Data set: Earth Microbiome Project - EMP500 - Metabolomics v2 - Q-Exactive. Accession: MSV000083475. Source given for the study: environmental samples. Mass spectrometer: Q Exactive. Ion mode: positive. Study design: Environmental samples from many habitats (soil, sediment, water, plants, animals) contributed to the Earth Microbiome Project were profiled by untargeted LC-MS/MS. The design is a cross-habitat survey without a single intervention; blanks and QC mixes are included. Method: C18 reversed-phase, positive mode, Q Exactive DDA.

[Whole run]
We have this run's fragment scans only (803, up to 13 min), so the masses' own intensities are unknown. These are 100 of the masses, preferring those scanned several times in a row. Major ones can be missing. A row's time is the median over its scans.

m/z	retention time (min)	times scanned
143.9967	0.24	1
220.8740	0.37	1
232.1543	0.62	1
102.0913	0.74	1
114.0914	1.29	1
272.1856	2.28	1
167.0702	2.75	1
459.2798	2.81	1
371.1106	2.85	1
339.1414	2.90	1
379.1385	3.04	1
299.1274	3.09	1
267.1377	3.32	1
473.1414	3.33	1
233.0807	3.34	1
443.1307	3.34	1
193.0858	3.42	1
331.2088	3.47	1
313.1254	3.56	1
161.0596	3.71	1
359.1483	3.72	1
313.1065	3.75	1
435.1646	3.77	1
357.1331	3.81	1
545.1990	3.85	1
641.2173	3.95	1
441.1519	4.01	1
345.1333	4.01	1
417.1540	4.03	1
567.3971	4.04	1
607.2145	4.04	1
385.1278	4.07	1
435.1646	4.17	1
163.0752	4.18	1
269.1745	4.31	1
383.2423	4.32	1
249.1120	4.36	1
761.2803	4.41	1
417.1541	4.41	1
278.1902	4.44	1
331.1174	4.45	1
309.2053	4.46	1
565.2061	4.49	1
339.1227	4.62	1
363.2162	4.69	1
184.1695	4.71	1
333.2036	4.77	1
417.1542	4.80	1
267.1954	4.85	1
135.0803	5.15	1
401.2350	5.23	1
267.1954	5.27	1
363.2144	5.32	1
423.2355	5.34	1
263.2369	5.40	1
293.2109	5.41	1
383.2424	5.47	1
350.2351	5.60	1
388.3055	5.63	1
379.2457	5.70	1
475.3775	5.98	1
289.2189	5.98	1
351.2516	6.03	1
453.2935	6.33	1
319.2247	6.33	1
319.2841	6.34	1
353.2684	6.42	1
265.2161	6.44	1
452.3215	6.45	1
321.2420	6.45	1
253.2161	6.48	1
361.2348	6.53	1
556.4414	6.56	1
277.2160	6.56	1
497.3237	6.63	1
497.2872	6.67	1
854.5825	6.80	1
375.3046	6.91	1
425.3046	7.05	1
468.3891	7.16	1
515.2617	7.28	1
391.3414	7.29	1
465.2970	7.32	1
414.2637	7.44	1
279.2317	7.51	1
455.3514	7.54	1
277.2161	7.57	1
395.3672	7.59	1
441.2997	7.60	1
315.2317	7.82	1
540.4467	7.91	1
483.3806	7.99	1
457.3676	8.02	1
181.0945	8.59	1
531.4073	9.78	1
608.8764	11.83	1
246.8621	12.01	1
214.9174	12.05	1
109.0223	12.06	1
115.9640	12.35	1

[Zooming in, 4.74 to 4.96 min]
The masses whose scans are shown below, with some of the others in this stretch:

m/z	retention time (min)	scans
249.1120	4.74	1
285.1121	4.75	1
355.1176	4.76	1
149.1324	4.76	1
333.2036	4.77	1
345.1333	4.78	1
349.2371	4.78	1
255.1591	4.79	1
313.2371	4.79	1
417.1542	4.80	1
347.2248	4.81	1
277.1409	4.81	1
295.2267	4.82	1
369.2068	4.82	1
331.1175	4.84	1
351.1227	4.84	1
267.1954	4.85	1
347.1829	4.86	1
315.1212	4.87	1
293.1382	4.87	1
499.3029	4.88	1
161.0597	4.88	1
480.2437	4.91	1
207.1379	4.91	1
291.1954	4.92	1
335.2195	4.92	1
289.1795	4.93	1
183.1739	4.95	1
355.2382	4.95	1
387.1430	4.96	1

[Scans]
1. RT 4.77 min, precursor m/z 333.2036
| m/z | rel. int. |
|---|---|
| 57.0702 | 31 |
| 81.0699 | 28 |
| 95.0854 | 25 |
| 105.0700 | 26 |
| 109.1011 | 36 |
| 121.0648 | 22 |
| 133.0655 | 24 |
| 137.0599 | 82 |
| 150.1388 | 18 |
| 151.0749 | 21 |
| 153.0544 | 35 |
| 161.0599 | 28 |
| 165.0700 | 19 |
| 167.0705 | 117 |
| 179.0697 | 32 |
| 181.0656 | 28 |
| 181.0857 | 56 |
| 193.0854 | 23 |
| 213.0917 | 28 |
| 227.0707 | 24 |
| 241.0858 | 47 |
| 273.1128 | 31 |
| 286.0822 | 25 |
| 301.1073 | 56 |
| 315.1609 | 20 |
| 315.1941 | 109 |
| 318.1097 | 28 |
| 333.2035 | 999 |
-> Best ion formula, uncertain: C18H30NaO4+.
Peak formulas, by exact mass:
- 57.0702 C4H9+
- 81.0699 C6H9+
- 95.0854 C7H11+
- 105.0700 C8H9+
- 109.1011 C8H13+
- 121.0648 C8H9O+
- 133.0655 C9H9O+
- 137.0599 C8H9O2+ (loss of C10H21NaO2)
- 151.0749 C9H11O2+ (loss of C9H19NaO2)
- 153.0544 C8H9O3+ (loss of C10H21NaO)
- 161.0599 C10H9O2+
- 167.0705 C9H11O3+ (loss of C9H19NaO)
- 179.0697 C10H11O3+
- 181.0857 C10H13O3+ (loss of C8H17NaO)
- 193.0854 C11H13O3+
- 333.2035 precursor

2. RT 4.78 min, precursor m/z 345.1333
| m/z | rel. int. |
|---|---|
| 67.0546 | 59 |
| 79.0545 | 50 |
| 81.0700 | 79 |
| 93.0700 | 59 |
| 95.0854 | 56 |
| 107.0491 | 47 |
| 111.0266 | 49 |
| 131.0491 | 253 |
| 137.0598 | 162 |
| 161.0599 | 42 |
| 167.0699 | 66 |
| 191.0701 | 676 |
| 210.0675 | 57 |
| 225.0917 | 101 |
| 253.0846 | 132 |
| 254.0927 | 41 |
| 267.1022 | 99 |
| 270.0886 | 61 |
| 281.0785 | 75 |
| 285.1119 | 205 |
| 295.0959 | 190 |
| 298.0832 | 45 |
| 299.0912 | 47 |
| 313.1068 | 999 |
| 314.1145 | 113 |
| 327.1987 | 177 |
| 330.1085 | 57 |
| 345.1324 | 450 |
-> Composition C19H21O6+; not identified further.
Peak formulas, by exact mass:
- 67.0546 C5H7+
- 79.0545 C6H7+
- 81.0700 C6H9+
- 93.0700 C7H9+
- 95.0854 C7H11+
- 107.0491 C7H7O+
- 131.0491 C9H7O+
- 137.0598 C8H9O2+
- 161.0599 C10H9O2+ (loss of C9H12O4)
- 167.0699 C9H11O3+ (loss of C10H10O3)
- 191.0701 C11H11O3+ (loss of C8H10O3)
- 225.0917 C15H13O2+ (loss of C4H8O4)
- 267.1022 C17H15O3+ (loss of C2H6O3)
- 285.1119 C17H17O4+ (loss of C2H4O2)
- 295.0959 C18H15O4+
- 299.0912 C17H15O5+ (loss of C2H6O)
- 313.1068 C18H17O5+ (loss of CH4O)
- 314.1145 C18H18O5+•
- 345.1324 precursor

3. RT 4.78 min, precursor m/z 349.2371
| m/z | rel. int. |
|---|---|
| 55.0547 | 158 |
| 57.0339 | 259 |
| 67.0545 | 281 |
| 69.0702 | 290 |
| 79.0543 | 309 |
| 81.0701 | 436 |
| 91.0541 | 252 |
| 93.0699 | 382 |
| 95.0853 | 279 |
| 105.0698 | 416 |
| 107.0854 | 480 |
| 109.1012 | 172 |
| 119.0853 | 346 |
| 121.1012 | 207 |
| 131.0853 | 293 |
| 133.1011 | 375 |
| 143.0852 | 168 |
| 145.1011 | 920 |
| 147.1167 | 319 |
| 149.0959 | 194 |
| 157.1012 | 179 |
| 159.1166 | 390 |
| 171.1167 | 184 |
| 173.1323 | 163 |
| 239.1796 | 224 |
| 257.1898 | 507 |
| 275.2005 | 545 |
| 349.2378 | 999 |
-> A weak lead: MG 18:4;O, C21H34O5, [M+H-H2O]+.
Peak formulas, by exact mass:
- 55.0547 C4H7+
- 57.0339 C3H5O+
- 67.0545 C5H7+
- 69.0702 C5H9+
- 79.0543 C6H7+
- 81.0701 C6H9+
- 91.0541 C7H7+
- 93.0699 C7H9+
- 95.0853 C7H11+
- 105.0698 C8H9+
- 107.0854 C8H11+
- 109.1012 C8H13+
- 119.0853 C9H11+
- 121.1012 C9H13+
- 131.0853 C10H11+
- 133.1011 C10H13+
- 143.0852 C11H11+
- 145.1011 C11H13+
- 147.1167 C11H15+
- 149.0959 C10H13O+
- 157.1012 C12H13+ (loss of C9H20O4)
- 159.1166 C12H15+ (loss of C9H18O4)
- 171.1167 C13H15+ (loss of C8H18O4)
- 173.1323 C13H17+ (loss of C8H16O4)
- 239.1796 C18H23+
- 257.1898 C18H25O+ (loss of C3H8O3)
- 275.2005 C18H27O2+ (loss of C3H6O2)
- 349.2378 precursor

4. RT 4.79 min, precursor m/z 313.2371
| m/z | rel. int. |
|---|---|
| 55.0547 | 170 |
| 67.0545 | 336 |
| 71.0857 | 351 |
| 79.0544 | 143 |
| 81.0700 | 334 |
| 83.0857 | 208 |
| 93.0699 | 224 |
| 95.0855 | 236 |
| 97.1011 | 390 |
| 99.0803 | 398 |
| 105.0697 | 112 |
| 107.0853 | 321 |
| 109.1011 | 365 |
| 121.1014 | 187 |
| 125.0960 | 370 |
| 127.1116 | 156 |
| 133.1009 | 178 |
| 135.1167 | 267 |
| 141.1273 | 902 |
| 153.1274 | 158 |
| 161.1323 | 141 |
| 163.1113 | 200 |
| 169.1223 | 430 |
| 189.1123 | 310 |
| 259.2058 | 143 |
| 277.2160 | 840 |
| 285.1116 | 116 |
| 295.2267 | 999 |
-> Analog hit: FA 18:2;O3 | [M+H-H2O]+ | delta +2.0157 | +H2. Ion formula C18H33O4+. The scaffold is a hypothesis.
Peak formulas, by exact mass:
- 55.0547 C4H7+
- 67.0545 C5H7+
- 71.0857 C5H11+
- 79.0544 C6H7+
- 81.0700 C6H9+
- 83.0857 C6H11+
- 93.0699 C7H9+
- 95.0855 C7H11+
- 97.1011 C7H13+
- 99.0803 C6H11O+
- 105.0697 C8H9+
- 107.0853 C8H11+
- 109.1011 C8H13+
- 121.1014 C9H13+ (loss of C9H20O4)
- 125.0960 C8H13O+ (loss of C10H20O3)
- 127.1116 C8H15O+ (loss of C10H18O3)
- 133.1009 C10H13+
- 135.1167 C10H15+ (loss of C8H18O4)
- 153.1274 C10H17O+ (loss of C8H16O3)
- 161.1323 C12H17+
- 163.1113 C11H15O+
- 259.2058 C18H27O+ (loss of 3 H2O)
- 277.2160 C18H29O2+ (loss of 2 H2O)
- 295.2267 C18H31O3+ (loss of H2O)

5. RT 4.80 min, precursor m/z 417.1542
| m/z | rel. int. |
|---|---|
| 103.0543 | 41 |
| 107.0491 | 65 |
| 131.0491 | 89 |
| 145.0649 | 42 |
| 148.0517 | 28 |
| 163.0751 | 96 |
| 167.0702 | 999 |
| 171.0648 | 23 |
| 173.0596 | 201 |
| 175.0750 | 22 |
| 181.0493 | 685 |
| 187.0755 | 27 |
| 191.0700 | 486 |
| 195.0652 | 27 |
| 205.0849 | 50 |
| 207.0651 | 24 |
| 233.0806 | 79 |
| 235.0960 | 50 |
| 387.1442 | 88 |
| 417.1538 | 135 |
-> Composition C22H25O8+; not identified further.
Peak formulas, by exact mass:
- 103.0543 C8H7+
- 107.0491 C7H7O+
- 131.0491 C9H7O+
- 145.0649 C10H9O+
- 163.0751 C10H11O2+
- 167.0702 C9H11O3+
- 173.0596 C11H9O2+
- 181.0493 C9H9O4+
- 191.0700 C11H11O3+
- 205.0849 C12H13O3+
- 233.0806 C13H13O4+ (loss of C9H12O4)
- 235.0960 C13H15O4+ (loss of C9H10O4)
- 387.1442 C21H23O7+ (loss of CH2O)
- 417.1538 precursor

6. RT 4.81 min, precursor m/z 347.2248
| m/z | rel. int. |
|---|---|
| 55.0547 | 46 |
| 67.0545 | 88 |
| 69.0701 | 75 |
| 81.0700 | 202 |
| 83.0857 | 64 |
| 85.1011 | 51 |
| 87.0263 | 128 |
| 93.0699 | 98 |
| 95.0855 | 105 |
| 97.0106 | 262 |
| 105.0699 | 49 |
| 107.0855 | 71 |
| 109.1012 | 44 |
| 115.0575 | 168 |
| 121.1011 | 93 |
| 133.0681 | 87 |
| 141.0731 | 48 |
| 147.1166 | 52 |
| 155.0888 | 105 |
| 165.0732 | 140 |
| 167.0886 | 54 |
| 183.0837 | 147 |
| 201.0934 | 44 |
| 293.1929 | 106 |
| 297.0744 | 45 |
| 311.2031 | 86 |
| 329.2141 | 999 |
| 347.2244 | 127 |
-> Best ion formula, uncertain: C18H35O4S+.
Peak formulas, by exact mass:
- 55.0547 C4H7+
- 67.0545 C5H7+
- 69.0701 C5H9+
- 81.0700 C6H9+
- 83.0857 C6H11+
- 85.1011 C6H13+
- 87.0263 C4H7S+
- 93.0699 C7H9+
- 95.0855 C7H11+
- 97.0106 C5H5S+
- 105.0699 C8H9+
- 107.0855 C8H11+
- 109.1012 C8H13+
- 115.0575 C6H11S+
- 121.1011 C9H13+
- 133.0681 C6H13OS+
- 141.0731 C8H13S+
- 147.1166 C11H15+
- 155.0888 C9H15S+ (loss of C9H20O4)
- 165.0732 C10H13S+
- 167.0886 C10H15S+
- 183.0837 C10H15OS+
- 201.0934 C10H17O2S+ (loss of C8H18O2)
- 293.1929 C18H29OS+ (loss of 3 H2O)
- 311.2031 C18H31O2S+ (loss of 2 H2O)
- 329.2141 C18H33O3S+ (loss of H2O)
- 347.2244 precursor

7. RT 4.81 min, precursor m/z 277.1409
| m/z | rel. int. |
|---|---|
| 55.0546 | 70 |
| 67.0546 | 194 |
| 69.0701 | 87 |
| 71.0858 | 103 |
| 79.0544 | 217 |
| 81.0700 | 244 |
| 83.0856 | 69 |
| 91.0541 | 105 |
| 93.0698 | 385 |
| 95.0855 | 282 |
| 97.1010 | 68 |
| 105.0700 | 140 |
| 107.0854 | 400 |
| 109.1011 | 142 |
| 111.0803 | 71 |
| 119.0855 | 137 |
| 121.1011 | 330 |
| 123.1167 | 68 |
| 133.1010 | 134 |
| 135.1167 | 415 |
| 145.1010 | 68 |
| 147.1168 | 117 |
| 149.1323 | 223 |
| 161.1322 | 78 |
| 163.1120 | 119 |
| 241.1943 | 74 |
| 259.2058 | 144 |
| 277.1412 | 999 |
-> Ion C14H22NaO4+, likely [M+Na]+ of C14H22O4; structure open.
Peak formulas, by exact mass:
- 55.0546 C4H7+
- 67.0546 C5H7+
- 69.0701 C5H9+
- 71.0858 C5H11+
- 79.0544 C6H7+ (loss of C8H15NaO4)
- 81.0700 C6H9+ (loss of C8H13NaO4)
- 83.0856 C6H11+ (loss of C8H11NaO4)
- 91.0541 C7H7+ (loss of C7H15NaO4)
- 93.0698 C7H9+ (loss of C7H13NaO4)
- 95.0855 C7H11+ (loss of C7H11NaO4)
- 97.1010 C7H13+ (loss of C7H9NaO4)
- 105.0700 C8H9+ (loss of C6H13NaO4)
- 107.0854 C8H11+ (loss of C6H11NaO4)
- 109.1011 C8H13+ (loss of C6H9NaO4)
- 111.0803 C7H11O+ (loss of C7H11NaO3)
- 119.0855 C9H11+ (loss of C5H11NaO4)
- 121.1011 C9H13+ (loss of C5H9NaO4)
- 123.1167 C9H15+ (loss of C5H7NaO4)
- 133.1010 C10H13+ (loss of C4H9NaO4)
- 135.1167 C10H15+ (loss of C4H7NaO4)
- 145.1010 C11H13+
- 147.1168 C11H15+ (loss of C3H7NaO4)
- 149.1323 C11H17+ (loss of C3H5NaO4)
- 161.1322 C12H17+ (loss of C2H5NaO4)
- 163.1120 C11H15O+ (loss of C3H7NaO3)
- 277.1412 precursor

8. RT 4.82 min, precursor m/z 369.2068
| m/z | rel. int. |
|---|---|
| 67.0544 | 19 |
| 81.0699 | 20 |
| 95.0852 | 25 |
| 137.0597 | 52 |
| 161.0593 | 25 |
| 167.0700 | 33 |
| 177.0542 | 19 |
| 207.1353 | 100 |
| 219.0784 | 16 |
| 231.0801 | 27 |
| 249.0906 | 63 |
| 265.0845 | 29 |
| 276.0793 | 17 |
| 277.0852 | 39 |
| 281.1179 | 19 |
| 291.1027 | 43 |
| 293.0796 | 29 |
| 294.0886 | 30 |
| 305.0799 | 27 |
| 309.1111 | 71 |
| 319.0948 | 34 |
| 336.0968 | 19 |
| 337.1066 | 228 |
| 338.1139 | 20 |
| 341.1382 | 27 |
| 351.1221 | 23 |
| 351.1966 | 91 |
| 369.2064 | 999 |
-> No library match. Formula: undetermined. Losses from the precursor: H2O to 351.1966. By mass alone: 137.0597 C8H9O2+, 95.0852 C7H11+, 81.0699 C6H9+, 67.0544 C5H7+.

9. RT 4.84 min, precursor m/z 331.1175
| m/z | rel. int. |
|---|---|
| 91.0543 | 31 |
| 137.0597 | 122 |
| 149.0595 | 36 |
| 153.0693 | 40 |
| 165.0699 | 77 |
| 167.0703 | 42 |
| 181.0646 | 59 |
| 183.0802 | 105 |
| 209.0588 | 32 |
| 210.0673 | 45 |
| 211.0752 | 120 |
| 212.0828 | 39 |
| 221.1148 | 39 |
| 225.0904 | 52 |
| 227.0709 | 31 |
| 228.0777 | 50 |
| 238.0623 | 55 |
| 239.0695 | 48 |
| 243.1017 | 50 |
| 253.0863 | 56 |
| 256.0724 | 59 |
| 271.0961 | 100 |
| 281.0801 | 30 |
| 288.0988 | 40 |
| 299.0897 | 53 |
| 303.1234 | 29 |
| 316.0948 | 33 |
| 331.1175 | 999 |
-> Ion C18H19O6+, likely [M+H]+ of C18H18O6; structure open.
Peak formulas, by exact mass:
- 91.0543 C7H7+
- 137.0597 C8H9O2+ (loss of C10H10O4)
- 149.0595 C9H9O2+ (loss of C9H10O4)
- 153.0693 C12H9+ (loss of C6H10O6)
- 165.0699 C13H9+ (loss of C5H10O6)
- 167.0703 C9H11O3+ (loss of C9H8O3)
- 181.0646 C13H9O+ (loss of C5H10O5)
- 183.0802 C13H11O+ (loss of C5H8O5)
- 209.0588 C14H9O2+ (loss of C4H10O4)
- 210.0673 C14H10O2+•
- 211.0752 C14H11O2+ (loss of C4H8O4)
- 212.0828 C14H12O2+•
- 225.0904 C15H13O2+ (loss of C3H6O4)
- 227.0709 C14H11O3+ (loss of C4H8O3)
- 228.0777 C14H12O3+•
- 238.0623 C15H10O3+•
- 239.0695 C15H11O3+ (loss of C3H8O3)
- 243.1017 C15H15O3+ (loss of C3H4O3)
- 253.0863 C16H13O3+ (loss of C2H6O3)
- 256.0724 C15H12O4+•
- 271.0961 C16H15O4+ (loss of C2H4O2)
- 281.0801 C17H13O4+
- 288.0988 C16H16O5+•
- 303.1234 C17H19O5+ (loss of CO)
- 316.0948 C17H16O6+•
- 331.1175 precursor

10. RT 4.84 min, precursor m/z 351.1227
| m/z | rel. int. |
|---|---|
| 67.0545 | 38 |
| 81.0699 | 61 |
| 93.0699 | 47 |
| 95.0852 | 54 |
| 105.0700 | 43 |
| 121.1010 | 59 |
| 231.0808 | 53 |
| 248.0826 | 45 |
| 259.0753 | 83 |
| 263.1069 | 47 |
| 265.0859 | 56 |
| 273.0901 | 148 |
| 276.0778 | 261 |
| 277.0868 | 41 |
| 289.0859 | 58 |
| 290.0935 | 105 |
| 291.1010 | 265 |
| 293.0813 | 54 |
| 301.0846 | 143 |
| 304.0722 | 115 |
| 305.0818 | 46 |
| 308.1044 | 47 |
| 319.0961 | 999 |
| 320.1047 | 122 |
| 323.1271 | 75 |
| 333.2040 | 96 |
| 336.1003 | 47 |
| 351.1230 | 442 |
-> Composition C21H19O5+; not identified further.
Peak formulas, by exact mass:
- 81.0699 C6H9+
- 93.0699 C7H9+
- 95.0852 C7H11+
- 105.0700 C8H9+
- 121.1010 C9H13+
- 231.0808 C17H11O+ (loss of C4H8O4)
- 259.0753 C18H11O2+ (loss of C3H8O3)
- 263.1069 C18H15O2+ (loss of C3H4O3)
- 265.0859 C17H13O3+ (loss of C4H6O2)
- 273.0901 C19H13O2+ (loss of C2H6O3)
- 276.0778 C18H12O3+•
- 277.0868 C18H13O3+ (loss of C3H6O2)
- 289.0859 C19H13O3+ (loss of C2H6O2)
- 290.0935 C19H14O3+•
- 291.1010 C19H15O3+ (loss of C2H4O2)
- 293.0813 C18H13O4+ (loss of C3H6O)
- 304.0722 C19H12O4+•
- 319.0961 C20H15O4+ (loss of CH4O)
- 320.1047 C20H16O4+•
- 323.1271 C20H19O4+ (loss of CO)
- 351.1230 precursor

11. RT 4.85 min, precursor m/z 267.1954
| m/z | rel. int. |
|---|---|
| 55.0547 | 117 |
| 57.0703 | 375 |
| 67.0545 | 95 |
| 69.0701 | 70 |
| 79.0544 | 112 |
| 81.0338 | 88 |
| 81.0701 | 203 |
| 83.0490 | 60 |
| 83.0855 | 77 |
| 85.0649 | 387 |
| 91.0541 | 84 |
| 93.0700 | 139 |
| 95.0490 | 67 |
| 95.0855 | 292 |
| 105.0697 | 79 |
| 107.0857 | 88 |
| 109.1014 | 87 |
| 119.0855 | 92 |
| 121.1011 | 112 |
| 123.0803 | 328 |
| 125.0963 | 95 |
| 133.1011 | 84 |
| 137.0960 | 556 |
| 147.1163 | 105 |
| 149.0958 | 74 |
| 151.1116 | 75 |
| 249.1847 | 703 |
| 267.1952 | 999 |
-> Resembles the [M+H]+ spectrum of FA 18:3;O (m/z 295.2268); the precursor differs by -C2H4. Likely C16H26O3, observed as [M+H]+. The link is tentative.
Peak formulas, by exact mass:
- 55.0547 C4H7+
- 57.0703 C4H9+
- 67.0545 C5H7+
- 69.0701 C5H9+ (loss of C11H18O3)
- 79.0544 C6H7+ (loss of C10H20O3)
- 81.0338 C5H5O+ (loss of C11H22O2)
- 81.0701 C6H9+ (loss of C10H18O3)
- 83.0490 C5H7O+ (loss of C11H20O2)
- 83.0855 C6H11+ (loss of C10H16O3)
- 85.0649 C5H9O+ (loss of C11H18O2)
- 91.0541 C7H7+ (loss of C9H20O3)
- 93.0700 C7H9+ (loss of C9H18O3)
- 95.0490 C6H7O+ (loss of C10H20O2)
- 95.0855 C7H11+ (loss of C9H16O3)
- 105.0697 C8H9+ (loss of C8H18O3)
- 107.0857 C8H11+ (loss of C8H16O3)
- 109.1014 C8H13+ (loss of C8H14O3)
- 119.0855 C9H11+ (loss of C7H16O3)
- 121.1011 C9H13+ (loss of C7H14O3)
- 123.0803 C8H11O+ (loss of C8H16O2)
- 125.0963 C8H13O+ (loss of C8H14O2)
- 133.1011 C10H13+ (loss of C6H14O3)
- 137.0960 C9H13O+ (loss of C7H14O2)
- 147.1163 C11H15+ (loss of C5H12O3)
- 151.1116 C10H15O+ (loss of C6H12O2)
- 249.1847 C16H25O2+ (loss of H2O)
- 267.1952 precursor

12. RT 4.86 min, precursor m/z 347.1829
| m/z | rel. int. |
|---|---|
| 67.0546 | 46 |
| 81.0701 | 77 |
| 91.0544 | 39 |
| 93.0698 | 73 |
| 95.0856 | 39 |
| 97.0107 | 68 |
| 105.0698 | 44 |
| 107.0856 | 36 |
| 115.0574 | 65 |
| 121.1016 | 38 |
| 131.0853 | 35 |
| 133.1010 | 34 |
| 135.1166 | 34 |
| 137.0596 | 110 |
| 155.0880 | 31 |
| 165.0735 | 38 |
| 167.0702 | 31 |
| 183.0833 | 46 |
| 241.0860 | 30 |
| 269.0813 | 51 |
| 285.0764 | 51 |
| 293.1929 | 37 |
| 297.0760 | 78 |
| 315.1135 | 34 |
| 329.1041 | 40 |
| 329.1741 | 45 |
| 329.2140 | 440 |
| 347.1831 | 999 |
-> Composition C18H28NaO5+; not identified further. This ion alone may not settle the call.

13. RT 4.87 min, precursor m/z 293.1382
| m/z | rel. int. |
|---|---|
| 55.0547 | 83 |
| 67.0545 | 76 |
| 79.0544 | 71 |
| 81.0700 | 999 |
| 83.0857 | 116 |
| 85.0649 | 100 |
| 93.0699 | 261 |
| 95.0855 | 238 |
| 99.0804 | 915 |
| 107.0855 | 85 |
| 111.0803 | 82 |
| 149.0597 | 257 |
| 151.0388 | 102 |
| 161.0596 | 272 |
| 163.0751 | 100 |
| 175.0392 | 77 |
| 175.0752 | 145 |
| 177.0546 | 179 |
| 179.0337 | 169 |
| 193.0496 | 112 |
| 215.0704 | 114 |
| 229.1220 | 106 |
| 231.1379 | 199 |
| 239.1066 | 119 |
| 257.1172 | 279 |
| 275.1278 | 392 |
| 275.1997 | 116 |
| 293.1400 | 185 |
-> Putatively Cladosporin (C16H20O5, [M+H]+): CC1CCCC(CC2Cc3cc(O)cc(O)c3C(=O)O2)O1.
Peak formulas, by exact mass:
- 55.0547 C4H7+
- 67.0545 C5H7+
- 79.0544 C6H7+
- 81.0700 C6H9+
- 83.0857 C6H11+
- 85.0649 C5H9O+
- 93.0699 C7H9+
- 95.0855 C7H11+ (loss of C9H10O5)
- 99.0804 C6H11O+ (piece *C1CCCC(C)O1)
- 107.0855 C8H11+ (loss of C8H10O5)
- 111.0803 C7H11O+ (loss of C9H10O4)
- 149.0597 C9H9O2+ (loss of C7H12O3)
- 151.0388 C8H7O3+ (loss of C8H14O2)
- 161.0596 C10H9O2+ (loss of C6H12O3)
- 163.0751 C10H11O2+ (loss of C6H10O3)
- 175.0392 C10H7O3+ (loss of C6H14O2)
- 175.0752 C11H11O2+ (loss of C5H10O3)
- 177.0546 C10H9O3+ (loss of C6H12O2)
- 179.0337 C9H7O4+ (piece *C1Cc2cc(O)cc(O)c2C(=O)O1)
- 193.0496 C10H9O4+ (piece *CC1Cc2cc(O)cc(O)c2C(=O)O1)
- 215.0704 C13H11O3+
- 229.1220 C15H17O2+ (loss of CH2O2 + H2O)
- 231.1379 C15H19O2+ (loss of CH2O3)
- 239.1066 C16H15O2+ (loss of 3 H2O)
- 257.1172 C16H17O3+ (loss of 2 H2O)
- 275.1278 C16H19O4+ (loss of H2O)
- 293.1400 precursor

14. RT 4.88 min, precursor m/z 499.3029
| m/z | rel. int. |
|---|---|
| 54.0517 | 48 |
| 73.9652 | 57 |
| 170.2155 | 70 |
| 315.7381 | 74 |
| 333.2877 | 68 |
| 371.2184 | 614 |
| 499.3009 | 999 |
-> Best ion formula, uncertain: C28H44NaO6+.
Peak formulas, by exact mass:
- 371.2184 C21H32NaO4+ (loss of C7H12O2)
- 499.3009 precursor

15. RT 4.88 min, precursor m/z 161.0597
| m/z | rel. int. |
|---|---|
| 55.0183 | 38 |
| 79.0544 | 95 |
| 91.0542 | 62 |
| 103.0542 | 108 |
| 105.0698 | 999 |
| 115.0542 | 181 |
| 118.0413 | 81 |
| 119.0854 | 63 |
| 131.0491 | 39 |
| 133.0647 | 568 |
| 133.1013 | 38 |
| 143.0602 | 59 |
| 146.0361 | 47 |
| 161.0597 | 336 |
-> Composition C10H9O2+; not identified further.
Peak formulas, by exact mass:
- 79.0544 C6H7+ (loss of C4H2O2)
- 91.0542 C7H7+ (loss of C3H2O2)
- 103.0542 C8H7+ (loss of C2H2O2)
- 105.0698 C8H9+ (loss of C2O2)
- 115.0542 C9H7+ (loss of CH2O2)
- 133.0647 C9H9O+ (loss of CO)
- 161.0597 precursor

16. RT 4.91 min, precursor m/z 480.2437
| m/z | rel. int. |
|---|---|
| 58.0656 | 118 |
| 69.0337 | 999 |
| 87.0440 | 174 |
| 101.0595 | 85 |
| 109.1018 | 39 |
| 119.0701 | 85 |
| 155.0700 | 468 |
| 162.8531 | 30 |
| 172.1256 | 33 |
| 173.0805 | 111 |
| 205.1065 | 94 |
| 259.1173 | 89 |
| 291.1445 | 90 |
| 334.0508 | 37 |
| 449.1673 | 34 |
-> Composition C21H38NO11+; not identified further. Likely class: Carboxylic acids and derivatives.
Peak formulas, by exact mass:
- 69.0337 C4H5O+
- 87.0440 C4H7O2+
- 101.0595 C5H9O2+
- 119.0701 C5H11O3+
- 155.0700 C8H11O3+
- 173.0805 C8H13O4+
- 205.1065 C9H17O5+
- 259.1173 C12H19O6+
- 291.1445 C13H23O7+ (loss of C8H15NO4)

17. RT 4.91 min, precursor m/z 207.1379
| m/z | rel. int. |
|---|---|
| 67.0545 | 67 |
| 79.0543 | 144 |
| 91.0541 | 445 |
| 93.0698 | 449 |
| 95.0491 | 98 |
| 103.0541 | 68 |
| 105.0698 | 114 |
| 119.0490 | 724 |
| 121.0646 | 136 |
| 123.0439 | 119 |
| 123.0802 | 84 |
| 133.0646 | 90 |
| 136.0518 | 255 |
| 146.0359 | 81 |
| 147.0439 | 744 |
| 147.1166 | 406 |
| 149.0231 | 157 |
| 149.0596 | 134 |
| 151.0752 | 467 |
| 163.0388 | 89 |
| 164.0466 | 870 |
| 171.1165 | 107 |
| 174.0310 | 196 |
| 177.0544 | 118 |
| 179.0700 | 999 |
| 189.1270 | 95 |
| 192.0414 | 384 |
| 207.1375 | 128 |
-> Composition C13H19O2+; not identified further.
Peak formulas, by exact mass:
- 67.0545 C5H7+ (loss of C8H12O2)
- 79.0543 C6H7+ (loss of C7H12O2)
- 91.0541 C7H7+ (loss of C6H12O2)
- 93.0698 C7H9+ (loss of C6H10O2)
- 95.0491 C6H7O+ (loss of C7H12O)
- 103.0541 C8H7+ (loss of C5H12O2)
- 105.0698 C8H9+ (loss of C5H10O2)
- 119.0490 C8H7O+ (loss of C5H12O)
- 121.0646 C8H9O+ (loss of C5H10O)
- 123.0439 C7H7O2+ (loss of C6H12)
- 123.0802 C8H11O+ (loss of C5H8O)
- 133.0646 C9H9O+ (loss of C4H10O)
- 136.0518 C8H8O2+•
- 147.1166 C11H15+ (loss of C2H4O2)
- 149.0596 C9H9O2+ (loss of C4H10)
- 151.0752 C9H11O2+ (loss of C4H8)
- 171.1165 C13H15+ (loss of 2 H2O)
- 189.1270 C13H17O+ (loss of H2O)
- 207.1375 precursor

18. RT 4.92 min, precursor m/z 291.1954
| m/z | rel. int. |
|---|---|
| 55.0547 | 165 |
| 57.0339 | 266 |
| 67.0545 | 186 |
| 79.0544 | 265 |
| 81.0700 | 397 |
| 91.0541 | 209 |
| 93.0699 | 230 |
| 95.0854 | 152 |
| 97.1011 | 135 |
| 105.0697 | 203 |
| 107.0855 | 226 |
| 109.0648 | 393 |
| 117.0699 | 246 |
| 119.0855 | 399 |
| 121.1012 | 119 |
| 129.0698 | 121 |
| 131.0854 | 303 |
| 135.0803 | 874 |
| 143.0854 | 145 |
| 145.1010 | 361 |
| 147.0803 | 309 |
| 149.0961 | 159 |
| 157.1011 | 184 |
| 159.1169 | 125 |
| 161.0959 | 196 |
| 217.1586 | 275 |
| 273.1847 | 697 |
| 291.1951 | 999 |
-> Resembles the [M+H-2H2O]+ spectrum of FA 18:2;O3 (m/z 293.2111); the precursor differs by -H2. That gives C18H27O3+. The scaffold is a hypothesis.
Peak formulas, by exact mass:
- 55.0547 C4H7+
- 67.0545 C5H7+
- 79.0544 C6H7+
- 81.0700 C6H9+
- 91.0541 C7H7+
- 93.0699 C7H9+ (loss of C11H18O3)
- 95.0854 C7H11+ (loss of C11H16O3)
- 97.1011 C7H13+ (loss of C11H14O3)
- 105.0697 C8H9+ (loss of C10H18O3)
- 107.0855 C8H11+ (loss of C10H16O3)
- 109.0648 C7H9O+ (loss of C11H18O2)
- 117.0699 C9H9+ (loss of C9H18O3)
- 119.0855 C9H11+ (loss of C9H16O3)
- 121.1012 C9H13+ (loss of C9H14O3)
- 129.0698 C10H9+ (loss of C8H18O3)
- 131.0854 C10H11+ (loss of C8H16O3)
- 135.0803 C9H11O+ (loss of C9H16O2)
- 143.0854 C11H11+ (loss of C7H16O3)
- 145.1010 C11H13+ (loss of C7H14O3)
- 147.0803 C10H11O+ (loss of C8H16O2)
- 149.0961 C10H13O+ (loss of C8H14O2)
- 157.1011 C12H13+ (loss of C6H14O3)
- 159.1169 C12H15+ (loss of C6H12O3)
- 161.0959 C11H13O+ (loss of C7H14O2)
- 273.1847 C18H25O2+ (loss of H2O)
- 291.1951 precursor

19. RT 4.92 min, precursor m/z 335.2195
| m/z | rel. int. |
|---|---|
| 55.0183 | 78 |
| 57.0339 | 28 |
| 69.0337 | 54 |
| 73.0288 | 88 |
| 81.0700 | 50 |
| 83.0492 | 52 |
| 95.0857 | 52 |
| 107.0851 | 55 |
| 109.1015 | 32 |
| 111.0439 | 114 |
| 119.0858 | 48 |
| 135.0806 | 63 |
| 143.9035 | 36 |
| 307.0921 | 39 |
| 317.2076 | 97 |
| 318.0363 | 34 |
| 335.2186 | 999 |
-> Ion C18H32NaO4+, likely [M+Na]+ of C18H32O4; structure open. A better scan would help confirm this.
Peak formulas, by exact mass:
- 55.0183 C3H3O+
- 57.0339 C3H5O+
- 69.0337 C4H5O+
- 73.0288 C3H5O2+
- 81.0700 C6H9+
- 83.0492 C5H7O+
- 95.0857 C7H11+
- 107.0851 C8H11+
- 109.1015 C8H13+
- 111.0439 C6H7O2+
- 119.0858 C9H11+
- 135.0806 C9H11O+
- 317.2076 C18H30NaO3+ (loss of H2O)
- 335.2186 precursor

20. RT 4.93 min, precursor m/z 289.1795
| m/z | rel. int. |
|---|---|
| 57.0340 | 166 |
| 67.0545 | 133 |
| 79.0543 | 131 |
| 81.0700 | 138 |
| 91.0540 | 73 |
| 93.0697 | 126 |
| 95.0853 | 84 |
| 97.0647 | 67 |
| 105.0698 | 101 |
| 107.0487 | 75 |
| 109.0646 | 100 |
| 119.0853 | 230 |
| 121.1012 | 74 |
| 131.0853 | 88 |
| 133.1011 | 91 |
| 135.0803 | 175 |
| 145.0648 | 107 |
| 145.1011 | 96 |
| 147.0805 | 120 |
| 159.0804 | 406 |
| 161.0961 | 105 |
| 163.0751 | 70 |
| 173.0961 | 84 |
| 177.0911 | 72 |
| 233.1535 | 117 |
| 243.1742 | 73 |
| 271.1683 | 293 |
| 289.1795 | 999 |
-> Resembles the [M+H-2H2O]+ spectrum of FA 18:2;O3 (m/z 293.2111); the precursor differs by -H4. That gives C18H25O3+. The scaffold is a hypothesis.
Peak formulas, by exact mass:
- 67.0545 C5H7+
- 79.0543 C6H7+
- 81.0700 C6H9+
- 91.0540 C7H7+ (loss of C11H18O3)
- 93.0697 C7H9+ (loss of C11H16O3)
- 95.0853 C7H11+ (loss of C11H14O3)
- 97.0647 C6H9O+ (loss of C12H16O2)
- 105.0698 C8H9+ (loss of C10H16O3)
- 107.0487 C7H7O+ (loss of C11H18O2)
- 109.0646 C7H9O+ (loss of C11H16O2)
- 119.0853 C9H11+ (loss of C9H14O3)
- 121.1012 C9H13+ (loss of C9H12O3)
- 131.0853 C10H11+ (loss of C8H14O3)
- 133.1011 C10H13+ (loss of C8H12O3)
- 135.0803 C9H11O+ (loss of C9H14O2)
- 145.0648 C10H9O+ (loss of C8H16O2)
- 145.1011 C11H13+ (loss of C7H12O3)
- 147.0805 C10H11O+ (loss of C8H14O2)
- 159.0804 C11H11O+ (loss of C7H14O2)
- 243.1742 C17H23O+ (loss of CH2O2)
- 271.1683 C18H23O2+ (loss of H2O)
- 289.1795 precursor

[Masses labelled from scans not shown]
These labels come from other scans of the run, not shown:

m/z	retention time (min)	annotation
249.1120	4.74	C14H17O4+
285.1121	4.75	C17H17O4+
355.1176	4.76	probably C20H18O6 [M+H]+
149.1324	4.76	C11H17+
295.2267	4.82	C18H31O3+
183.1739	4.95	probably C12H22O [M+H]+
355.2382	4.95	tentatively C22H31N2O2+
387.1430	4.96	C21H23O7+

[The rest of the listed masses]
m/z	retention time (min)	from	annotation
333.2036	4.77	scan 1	tentatively C18H30NaO4+
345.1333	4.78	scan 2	C19H21O6+
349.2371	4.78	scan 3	tentatively MG 18:4;O, C21H34O5 [M+H-H2O]+
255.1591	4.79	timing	probably [M+H]+ of the molecule that gives 277.1409 (C14H22O4)
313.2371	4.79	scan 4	C18H33O4+
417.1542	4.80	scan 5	C22H25O8+
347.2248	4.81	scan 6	tentatively C18H35O4S+
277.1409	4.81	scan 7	probably C14H22O4 [M+Na]+
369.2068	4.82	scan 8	no label
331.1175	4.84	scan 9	probably C18H18O6 [M+H]+
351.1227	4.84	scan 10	C21H19O5+
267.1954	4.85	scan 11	probably C16H26O3 [M+H]+
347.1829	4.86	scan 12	probably C18H28NaO5+
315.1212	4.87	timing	probably [M+Na]+ of the molecule that gives 293.1382 (putatively Cladosporin)
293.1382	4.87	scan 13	putatively Cladosporin, C16H20O5 [M+H]+
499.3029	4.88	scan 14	tentatively C28H44NaO6+
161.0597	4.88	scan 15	C10H9O2+
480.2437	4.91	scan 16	C21H38NO11+
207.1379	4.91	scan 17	C13H19O2+
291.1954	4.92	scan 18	C18H27O3+
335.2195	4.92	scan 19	probably C18H32O4 [M+Na]+
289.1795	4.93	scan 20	C18H25O3+

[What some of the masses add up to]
- At 4.81 min, 2 masses probably come from one molecule, C14H22O4: 277.1409 [M+Na]+ and 255.1591 [M+H]+.
- At 4.87 min, 2 masses probably come from one molecule, putatively Cladosporin (C16H20O5): 293.1382 [M+H]+ and 315.1212 [M+Na]+.